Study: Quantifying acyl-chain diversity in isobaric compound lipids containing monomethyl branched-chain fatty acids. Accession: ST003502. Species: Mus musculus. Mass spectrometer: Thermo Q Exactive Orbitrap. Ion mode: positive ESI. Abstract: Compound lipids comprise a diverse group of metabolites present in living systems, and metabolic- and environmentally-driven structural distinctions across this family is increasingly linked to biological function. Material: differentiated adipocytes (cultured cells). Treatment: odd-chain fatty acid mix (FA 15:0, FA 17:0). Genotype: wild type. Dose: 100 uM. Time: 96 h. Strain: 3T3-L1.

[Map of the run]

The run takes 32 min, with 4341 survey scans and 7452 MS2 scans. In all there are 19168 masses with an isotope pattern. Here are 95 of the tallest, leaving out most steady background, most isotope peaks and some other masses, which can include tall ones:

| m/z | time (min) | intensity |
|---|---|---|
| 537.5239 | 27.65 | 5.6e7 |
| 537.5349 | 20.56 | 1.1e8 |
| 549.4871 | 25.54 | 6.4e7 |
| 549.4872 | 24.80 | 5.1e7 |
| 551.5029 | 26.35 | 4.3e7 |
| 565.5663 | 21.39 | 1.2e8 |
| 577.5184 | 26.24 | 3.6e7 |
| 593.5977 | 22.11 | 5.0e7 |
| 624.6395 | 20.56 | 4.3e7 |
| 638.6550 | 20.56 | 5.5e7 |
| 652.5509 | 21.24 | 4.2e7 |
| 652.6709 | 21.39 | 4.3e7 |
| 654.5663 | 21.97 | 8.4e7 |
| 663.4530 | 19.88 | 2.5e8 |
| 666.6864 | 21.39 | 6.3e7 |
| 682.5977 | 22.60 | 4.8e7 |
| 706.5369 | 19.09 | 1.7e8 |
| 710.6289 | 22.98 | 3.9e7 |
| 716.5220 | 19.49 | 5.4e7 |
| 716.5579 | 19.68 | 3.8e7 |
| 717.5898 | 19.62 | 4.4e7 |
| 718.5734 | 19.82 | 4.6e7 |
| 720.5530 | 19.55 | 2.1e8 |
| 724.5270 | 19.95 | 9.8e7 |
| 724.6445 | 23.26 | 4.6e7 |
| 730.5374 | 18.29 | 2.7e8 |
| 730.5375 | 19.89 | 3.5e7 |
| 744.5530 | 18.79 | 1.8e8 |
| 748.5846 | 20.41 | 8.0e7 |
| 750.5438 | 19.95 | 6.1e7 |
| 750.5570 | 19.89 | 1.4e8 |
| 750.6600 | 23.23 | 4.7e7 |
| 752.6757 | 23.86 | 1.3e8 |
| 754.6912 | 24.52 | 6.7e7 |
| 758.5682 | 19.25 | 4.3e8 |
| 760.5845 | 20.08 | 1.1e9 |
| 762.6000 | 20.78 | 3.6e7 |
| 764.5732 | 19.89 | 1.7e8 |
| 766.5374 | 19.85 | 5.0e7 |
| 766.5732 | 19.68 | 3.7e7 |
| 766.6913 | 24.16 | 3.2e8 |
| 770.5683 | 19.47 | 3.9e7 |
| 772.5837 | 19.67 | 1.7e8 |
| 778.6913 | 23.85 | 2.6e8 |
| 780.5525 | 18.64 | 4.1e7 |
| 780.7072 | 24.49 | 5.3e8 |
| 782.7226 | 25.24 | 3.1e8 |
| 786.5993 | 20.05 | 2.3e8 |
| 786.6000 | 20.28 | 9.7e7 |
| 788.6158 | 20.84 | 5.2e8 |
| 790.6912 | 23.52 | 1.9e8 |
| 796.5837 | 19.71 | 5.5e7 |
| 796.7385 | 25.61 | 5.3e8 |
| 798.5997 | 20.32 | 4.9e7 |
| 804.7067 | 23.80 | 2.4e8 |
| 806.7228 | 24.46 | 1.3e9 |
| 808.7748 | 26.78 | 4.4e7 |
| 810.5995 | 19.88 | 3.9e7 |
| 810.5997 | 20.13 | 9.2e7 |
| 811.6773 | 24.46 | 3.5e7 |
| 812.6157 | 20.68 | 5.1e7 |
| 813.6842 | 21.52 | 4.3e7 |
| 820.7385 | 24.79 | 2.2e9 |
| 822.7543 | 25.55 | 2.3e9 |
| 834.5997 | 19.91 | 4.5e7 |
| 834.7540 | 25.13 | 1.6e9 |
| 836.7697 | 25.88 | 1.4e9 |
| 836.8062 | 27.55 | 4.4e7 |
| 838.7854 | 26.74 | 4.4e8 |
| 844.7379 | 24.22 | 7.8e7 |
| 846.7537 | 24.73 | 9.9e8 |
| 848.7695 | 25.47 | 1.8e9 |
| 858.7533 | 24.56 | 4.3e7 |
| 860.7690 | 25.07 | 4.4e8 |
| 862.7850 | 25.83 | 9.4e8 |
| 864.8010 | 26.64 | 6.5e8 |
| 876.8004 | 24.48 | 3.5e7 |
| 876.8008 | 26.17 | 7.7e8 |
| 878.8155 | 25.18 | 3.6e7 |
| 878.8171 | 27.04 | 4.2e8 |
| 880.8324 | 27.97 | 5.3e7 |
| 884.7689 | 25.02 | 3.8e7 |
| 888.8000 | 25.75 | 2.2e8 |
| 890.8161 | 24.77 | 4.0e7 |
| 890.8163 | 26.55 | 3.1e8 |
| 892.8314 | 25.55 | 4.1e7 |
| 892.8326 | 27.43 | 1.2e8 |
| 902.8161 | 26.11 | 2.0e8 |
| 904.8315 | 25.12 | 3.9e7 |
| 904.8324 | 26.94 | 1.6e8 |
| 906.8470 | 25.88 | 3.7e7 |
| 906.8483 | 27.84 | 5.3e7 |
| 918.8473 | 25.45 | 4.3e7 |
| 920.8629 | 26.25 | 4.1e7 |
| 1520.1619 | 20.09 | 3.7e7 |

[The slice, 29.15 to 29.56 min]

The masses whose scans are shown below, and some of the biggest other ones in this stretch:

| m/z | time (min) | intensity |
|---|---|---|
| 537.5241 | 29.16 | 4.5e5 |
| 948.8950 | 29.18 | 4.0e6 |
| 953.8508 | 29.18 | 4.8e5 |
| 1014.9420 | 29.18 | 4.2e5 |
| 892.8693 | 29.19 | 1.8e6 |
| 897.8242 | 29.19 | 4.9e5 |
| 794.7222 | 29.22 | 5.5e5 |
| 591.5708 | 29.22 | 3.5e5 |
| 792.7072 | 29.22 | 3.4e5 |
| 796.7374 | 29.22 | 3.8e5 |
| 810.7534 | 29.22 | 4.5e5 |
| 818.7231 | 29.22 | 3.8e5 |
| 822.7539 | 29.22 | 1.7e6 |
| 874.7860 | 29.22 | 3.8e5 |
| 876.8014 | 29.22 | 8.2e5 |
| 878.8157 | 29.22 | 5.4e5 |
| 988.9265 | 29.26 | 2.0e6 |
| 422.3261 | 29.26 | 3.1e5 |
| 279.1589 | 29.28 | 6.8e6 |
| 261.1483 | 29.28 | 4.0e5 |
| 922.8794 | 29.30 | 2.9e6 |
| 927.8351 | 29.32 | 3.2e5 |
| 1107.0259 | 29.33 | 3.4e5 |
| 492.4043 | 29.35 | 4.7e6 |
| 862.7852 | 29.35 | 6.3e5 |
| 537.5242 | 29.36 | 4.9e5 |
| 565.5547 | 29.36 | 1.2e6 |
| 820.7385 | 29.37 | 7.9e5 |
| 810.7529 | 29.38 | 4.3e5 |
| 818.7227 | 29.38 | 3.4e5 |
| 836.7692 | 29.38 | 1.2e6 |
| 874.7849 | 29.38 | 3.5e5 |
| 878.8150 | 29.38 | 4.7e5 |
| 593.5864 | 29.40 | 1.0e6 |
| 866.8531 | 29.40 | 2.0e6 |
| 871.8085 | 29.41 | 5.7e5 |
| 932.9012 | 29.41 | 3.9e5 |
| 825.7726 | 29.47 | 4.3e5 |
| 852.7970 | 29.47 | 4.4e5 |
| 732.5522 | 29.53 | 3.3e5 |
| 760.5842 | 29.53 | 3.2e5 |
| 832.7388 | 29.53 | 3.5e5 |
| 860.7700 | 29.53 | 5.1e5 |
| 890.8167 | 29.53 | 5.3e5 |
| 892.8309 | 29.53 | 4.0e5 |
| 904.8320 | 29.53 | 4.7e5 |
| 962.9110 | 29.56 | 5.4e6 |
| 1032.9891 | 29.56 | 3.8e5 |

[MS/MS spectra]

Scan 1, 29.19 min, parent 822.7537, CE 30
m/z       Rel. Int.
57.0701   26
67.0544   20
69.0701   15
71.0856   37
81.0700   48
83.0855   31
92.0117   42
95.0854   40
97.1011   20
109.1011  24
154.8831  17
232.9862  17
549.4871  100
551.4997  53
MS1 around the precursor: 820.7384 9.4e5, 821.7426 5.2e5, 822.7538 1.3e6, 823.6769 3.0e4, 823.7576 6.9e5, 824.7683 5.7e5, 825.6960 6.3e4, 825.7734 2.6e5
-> Lipid: TG 48:1 (C51H96O6, [M+NH4]+).

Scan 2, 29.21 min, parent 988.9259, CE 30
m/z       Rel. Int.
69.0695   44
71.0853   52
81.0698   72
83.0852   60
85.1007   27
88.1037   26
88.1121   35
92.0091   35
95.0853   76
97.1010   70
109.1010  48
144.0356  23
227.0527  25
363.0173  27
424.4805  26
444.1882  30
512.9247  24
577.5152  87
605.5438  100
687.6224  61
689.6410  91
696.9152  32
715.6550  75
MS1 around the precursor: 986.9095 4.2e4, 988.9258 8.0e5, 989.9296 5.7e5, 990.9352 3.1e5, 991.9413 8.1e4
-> The ion is C63H122NO6+. Likely class: Glycerolipids.

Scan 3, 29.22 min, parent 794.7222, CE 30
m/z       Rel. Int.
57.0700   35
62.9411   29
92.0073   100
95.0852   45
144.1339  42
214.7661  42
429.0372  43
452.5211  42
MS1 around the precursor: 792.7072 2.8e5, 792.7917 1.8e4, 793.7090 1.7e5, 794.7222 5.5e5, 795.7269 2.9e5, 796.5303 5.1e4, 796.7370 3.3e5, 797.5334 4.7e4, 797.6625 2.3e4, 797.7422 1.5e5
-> Tentative composition C49H96NO6+. Some main peaks are unassigned, so the spectrum may be mixed.

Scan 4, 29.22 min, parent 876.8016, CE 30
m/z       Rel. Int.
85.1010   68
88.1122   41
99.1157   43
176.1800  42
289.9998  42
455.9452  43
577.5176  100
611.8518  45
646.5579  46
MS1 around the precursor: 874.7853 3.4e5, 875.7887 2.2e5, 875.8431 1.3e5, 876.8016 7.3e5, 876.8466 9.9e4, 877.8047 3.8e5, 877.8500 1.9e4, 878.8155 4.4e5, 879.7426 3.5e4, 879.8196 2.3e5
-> Tentative composition C55H106NO6+. Likely class: Glycerolipids.

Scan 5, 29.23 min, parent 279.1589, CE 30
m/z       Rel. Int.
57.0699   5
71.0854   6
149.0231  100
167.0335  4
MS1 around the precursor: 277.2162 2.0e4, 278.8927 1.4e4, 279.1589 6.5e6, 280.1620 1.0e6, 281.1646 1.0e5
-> Tentatively MEHP, CCCCC(CC)COC(=O)c1ccccc1C(=O)O (C16H22O4, [M+H]+). Likely class: Benzene and substituted derivatives.
Possible structures for C16H22O4 [M+H]+ (probability):
MEHP, CCCCC(CC)COC(=O)c1ccccc1C(=O)O (0.67)
Octyl hydrogen phthalate, CCCCCCCCOC(=O)c1ccccc1C(=O)O (0.04)
not listed (0.29)

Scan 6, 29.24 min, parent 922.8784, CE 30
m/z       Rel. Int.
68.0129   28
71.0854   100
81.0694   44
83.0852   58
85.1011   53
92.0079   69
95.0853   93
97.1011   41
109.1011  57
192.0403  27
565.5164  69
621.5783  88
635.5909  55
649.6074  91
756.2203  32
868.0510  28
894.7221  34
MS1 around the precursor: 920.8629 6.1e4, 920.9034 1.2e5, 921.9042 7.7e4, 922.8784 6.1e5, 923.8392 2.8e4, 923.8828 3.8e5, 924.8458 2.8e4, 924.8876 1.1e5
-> The ion is C58H116NO6+. Likely class: Glycerolipids.

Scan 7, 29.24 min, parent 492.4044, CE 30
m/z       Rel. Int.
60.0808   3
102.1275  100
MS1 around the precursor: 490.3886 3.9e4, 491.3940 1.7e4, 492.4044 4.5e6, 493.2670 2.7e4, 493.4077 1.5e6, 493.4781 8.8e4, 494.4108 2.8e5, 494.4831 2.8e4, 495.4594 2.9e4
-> Tentative composition C30H54NO4+.

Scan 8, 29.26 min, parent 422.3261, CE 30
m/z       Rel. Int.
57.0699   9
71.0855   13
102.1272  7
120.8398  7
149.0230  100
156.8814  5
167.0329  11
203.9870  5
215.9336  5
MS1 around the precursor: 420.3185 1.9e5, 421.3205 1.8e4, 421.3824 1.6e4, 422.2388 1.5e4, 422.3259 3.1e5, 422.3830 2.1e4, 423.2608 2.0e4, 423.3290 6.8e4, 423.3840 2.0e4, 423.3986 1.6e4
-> Ion C25H44NO4+, likely [M+NH4]+ of C25H40O4; structure open. Likely class: Benzene and substituted derivatives.

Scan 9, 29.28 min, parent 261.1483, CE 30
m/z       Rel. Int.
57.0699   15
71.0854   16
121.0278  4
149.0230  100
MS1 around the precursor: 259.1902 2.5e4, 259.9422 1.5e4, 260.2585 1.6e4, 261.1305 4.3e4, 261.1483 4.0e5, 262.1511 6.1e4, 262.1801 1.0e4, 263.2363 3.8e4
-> The ion is C16H21O3+. Likely class: Benzene and substituted derivatives.

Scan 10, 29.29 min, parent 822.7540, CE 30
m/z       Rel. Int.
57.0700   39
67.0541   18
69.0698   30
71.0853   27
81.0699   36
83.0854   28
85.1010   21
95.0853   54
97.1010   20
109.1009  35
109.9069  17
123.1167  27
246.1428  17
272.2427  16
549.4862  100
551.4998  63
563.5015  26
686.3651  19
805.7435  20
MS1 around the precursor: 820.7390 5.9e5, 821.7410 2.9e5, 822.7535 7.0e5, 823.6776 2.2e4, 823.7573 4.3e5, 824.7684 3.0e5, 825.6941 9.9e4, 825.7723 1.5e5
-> triacylglycerol; TG 48:1; C51H96O6; [M+NH4]+. Sum composition; the individual chains are not resolved.

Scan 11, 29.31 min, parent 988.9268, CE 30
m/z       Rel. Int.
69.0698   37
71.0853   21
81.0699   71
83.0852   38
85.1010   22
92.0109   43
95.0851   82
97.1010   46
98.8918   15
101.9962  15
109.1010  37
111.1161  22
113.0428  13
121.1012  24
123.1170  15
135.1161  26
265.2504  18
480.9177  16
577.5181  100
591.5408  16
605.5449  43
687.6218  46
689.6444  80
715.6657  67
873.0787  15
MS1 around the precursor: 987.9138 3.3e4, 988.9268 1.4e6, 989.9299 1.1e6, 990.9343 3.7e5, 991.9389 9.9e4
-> The ion is C63H122NO6+. Likely class: Glycerolipids.

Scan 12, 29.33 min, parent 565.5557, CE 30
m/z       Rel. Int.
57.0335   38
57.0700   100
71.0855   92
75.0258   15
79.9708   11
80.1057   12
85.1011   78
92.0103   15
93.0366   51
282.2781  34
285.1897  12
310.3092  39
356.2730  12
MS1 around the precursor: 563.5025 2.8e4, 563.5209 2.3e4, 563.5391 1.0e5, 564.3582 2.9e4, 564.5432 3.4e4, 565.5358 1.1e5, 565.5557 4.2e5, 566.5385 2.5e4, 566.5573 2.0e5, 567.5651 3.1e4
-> By mass alone: 85.1011 C6H13+, 71.0855 C5H11+, 57.0700 C4H9+, 57.0335 C3H5O+. Formula candidates: C37H73O3+ 0.64. The first would be C37H72O3 as [M+H]+. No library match.

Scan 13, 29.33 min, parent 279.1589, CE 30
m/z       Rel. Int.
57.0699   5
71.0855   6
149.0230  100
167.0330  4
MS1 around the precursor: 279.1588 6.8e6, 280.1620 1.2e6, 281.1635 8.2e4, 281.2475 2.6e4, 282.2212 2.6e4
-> Tentatively MEHP, CCCCC(CC)COC(=O)c1ccccc1C(=O)O (C16H22O4, [M+H]+). Likely class: Benzene and substituted derivatives.
Possible structures for C16H22O4 [M+H]+ (probability):
MEHP, CCCCC(CC)COC(=O)c1ccccc1C(=O)O (0.67)
Octyl hydrogen phthalate, CCCCCCCCOC(=O)c1ccccc1C(=O)O (0.04)
not listed (0.29)

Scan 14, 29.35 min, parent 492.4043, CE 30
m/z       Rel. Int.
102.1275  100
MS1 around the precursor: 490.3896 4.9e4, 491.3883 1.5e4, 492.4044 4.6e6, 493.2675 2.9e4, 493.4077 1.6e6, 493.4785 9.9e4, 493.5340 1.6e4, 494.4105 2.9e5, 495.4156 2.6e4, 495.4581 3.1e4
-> Tentative composition C30H54NO4+.

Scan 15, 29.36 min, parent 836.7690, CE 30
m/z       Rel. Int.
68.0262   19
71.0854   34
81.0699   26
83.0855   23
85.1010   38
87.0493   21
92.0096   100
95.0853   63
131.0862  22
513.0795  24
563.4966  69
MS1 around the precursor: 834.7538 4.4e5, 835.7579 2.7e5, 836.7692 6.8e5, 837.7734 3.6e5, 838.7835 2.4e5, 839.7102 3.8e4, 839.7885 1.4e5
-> Tentative composition C52H102NO6+.

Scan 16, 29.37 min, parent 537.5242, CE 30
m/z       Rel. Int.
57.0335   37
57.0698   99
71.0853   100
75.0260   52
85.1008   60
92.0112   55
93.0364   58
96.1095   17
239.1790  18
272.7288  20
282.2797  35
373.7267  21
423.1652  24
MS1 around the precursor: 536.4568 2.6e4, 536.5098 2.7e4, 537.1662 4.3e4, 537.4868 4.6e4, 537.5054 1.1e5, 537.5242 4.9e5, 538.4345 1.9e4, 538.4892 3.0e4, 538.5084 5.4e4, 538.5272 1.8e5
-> By mass alone: 85.1008 C6H13+, 71.0853 C5H11+, 57.0698 C4H9+, 57.0335 C3H5O+. Formula candidates: C35H69O3+ 0.54. The first would be C35H68O3 as [M+H]+. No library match.

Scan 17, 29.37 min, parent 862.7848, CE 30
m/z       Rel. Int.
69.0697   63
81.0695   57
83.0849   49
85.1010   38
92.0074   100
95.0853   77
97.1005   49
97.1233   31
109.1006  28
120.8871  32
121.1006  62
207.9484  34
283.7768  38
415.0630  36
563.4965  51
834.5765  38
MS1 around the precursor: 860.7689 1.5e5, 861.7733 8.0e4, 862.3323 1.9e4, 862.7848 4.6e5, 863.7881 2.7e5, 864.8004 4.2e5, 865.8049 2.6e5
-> The ion is C54H104NO6+. Likely class: Glycerolipids.

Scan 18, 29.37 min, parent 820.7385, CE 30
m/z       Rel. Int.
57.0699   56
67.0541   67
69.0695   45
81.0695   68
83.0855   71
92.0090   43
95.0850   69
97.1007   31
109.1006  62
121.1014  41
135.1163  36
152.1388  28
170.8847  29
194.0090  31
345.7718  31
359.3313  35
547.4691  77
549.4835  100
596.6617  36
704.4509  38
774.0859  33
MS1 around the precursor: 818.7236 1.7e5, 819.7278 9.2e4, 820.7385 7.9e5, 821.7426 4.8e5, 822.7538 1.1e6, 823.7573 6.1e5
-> [M+NH4]+ of TG 48:2, C51H94O6 (rule-based lipid annotation).

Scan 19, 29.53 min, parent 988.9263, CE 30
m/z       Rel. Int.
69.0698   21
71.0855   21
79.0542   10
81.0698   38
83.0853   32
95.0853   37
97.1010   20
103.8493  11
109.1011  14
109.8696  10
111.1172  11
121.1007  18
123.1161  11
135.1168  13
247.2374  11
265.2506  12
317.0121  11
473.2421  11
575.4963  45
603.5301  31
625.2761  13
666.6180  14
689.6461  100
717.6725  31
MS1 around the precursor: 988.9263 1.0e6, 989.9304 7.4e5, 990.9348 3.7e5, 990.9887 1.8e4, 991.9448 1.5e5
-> triacylglycerol; TG 60:2; C63H118O6; [M+NH4]+.

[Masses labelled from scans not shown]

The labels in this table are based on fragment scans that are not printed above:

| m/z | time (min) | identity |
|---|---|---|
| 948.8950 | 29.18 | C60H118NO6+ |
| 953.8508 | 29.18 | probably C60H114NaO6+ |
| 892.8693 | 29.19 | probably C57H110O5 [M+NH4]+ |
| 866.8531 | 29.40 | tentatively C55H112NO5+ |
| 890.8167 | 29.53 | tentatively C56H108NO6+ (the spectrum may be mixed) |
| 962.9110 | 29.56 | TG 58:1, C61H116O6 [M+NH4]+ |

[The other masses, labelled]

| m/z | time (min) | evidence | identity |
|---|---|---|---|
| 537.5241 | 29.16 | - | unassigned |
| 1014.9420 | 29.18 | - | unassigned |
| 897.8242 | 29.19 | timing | probably [M+Na]+ of the molecule that gives 892.8693 (C57H110O5) |
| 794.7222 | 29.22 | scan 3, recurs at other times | tentatively C49H96NO6+ (the spectrum may be mixed) (perhaps background, or a peak's tail) |
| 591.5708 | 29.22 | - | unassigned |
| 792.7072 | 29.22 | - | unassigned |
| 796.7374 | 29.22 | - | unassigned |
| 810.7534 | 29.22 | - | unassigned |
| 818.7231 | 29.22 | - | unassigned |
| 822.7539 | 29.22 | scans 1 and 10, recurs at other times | TG 48:1, C51H96O6 [M+NH4]+ (perhaps background, or a peak's tail) |
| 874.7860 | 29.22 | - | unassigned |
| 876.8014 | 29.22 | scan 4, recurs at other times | tentatively C55H106NO6+ (perhaps background, or a peak's tail) |
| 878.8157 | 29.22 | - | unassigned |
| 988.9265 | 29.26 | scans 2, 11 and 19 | TG 60:2, C63H118O6 [M+NH4]+ |
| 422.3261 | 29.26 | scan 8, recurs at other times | probably C25H40O4 [M+NH4]+ (perhaps background, or a peak's tail) |
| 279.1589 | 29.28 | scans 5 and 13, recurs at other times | tentatively MEHP, C16H22O4 [M+H]+, usually a lab contaminant (perhaps background, or a peak's tail) |
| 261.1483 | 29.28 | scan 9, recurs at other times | C16H21O3+ (perhaps background, or a peak's tail) |
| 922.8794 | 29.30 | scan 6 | C58H116NO6+ |
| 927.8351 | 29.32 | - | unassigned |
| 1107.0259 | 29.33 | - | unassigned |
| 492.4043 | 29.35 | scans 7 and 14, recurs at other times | tentatively C30H54NO4+ (perhaps background, or a peak's tail) |
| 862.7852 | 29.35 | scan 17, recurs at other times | C54H104NO6+ (perhaps background, or a peak's tail) |
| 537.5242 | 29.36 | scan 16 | unassigned |
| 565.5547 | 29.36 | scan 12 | unassigned |
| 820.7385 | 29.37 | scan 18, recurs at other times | TG 48:2, C51H94O6 [M+NH4]+ (perhaps background, or a peak's tail) |
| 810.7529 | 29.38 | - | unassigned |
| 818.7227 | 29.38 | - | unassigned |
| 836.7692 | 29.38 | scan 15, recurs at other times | tentatively C52H102NO6+ (perhaps background, or a peak's tail) |
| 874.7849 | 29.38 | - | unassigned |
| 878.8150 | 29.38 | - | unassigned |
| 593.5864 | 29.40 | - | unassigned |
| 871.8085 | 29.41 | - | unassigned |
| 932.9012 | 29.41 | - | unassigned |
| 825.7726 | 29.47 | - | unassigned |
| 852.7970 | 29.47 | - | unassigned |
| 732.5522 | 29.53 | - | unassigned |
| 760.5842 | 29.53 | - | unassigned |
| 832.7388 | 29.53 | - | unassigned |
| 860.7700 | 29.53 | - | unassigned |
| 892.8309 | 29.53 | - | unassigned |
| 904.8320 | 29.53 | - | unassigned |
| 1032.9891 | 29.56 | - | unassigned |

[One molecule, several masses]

- At 29.19 min, 2 masses probably come from one molecule, C57H110O5: 892.8693 [M+NH4]+ and 897.8242 [M+Na]+.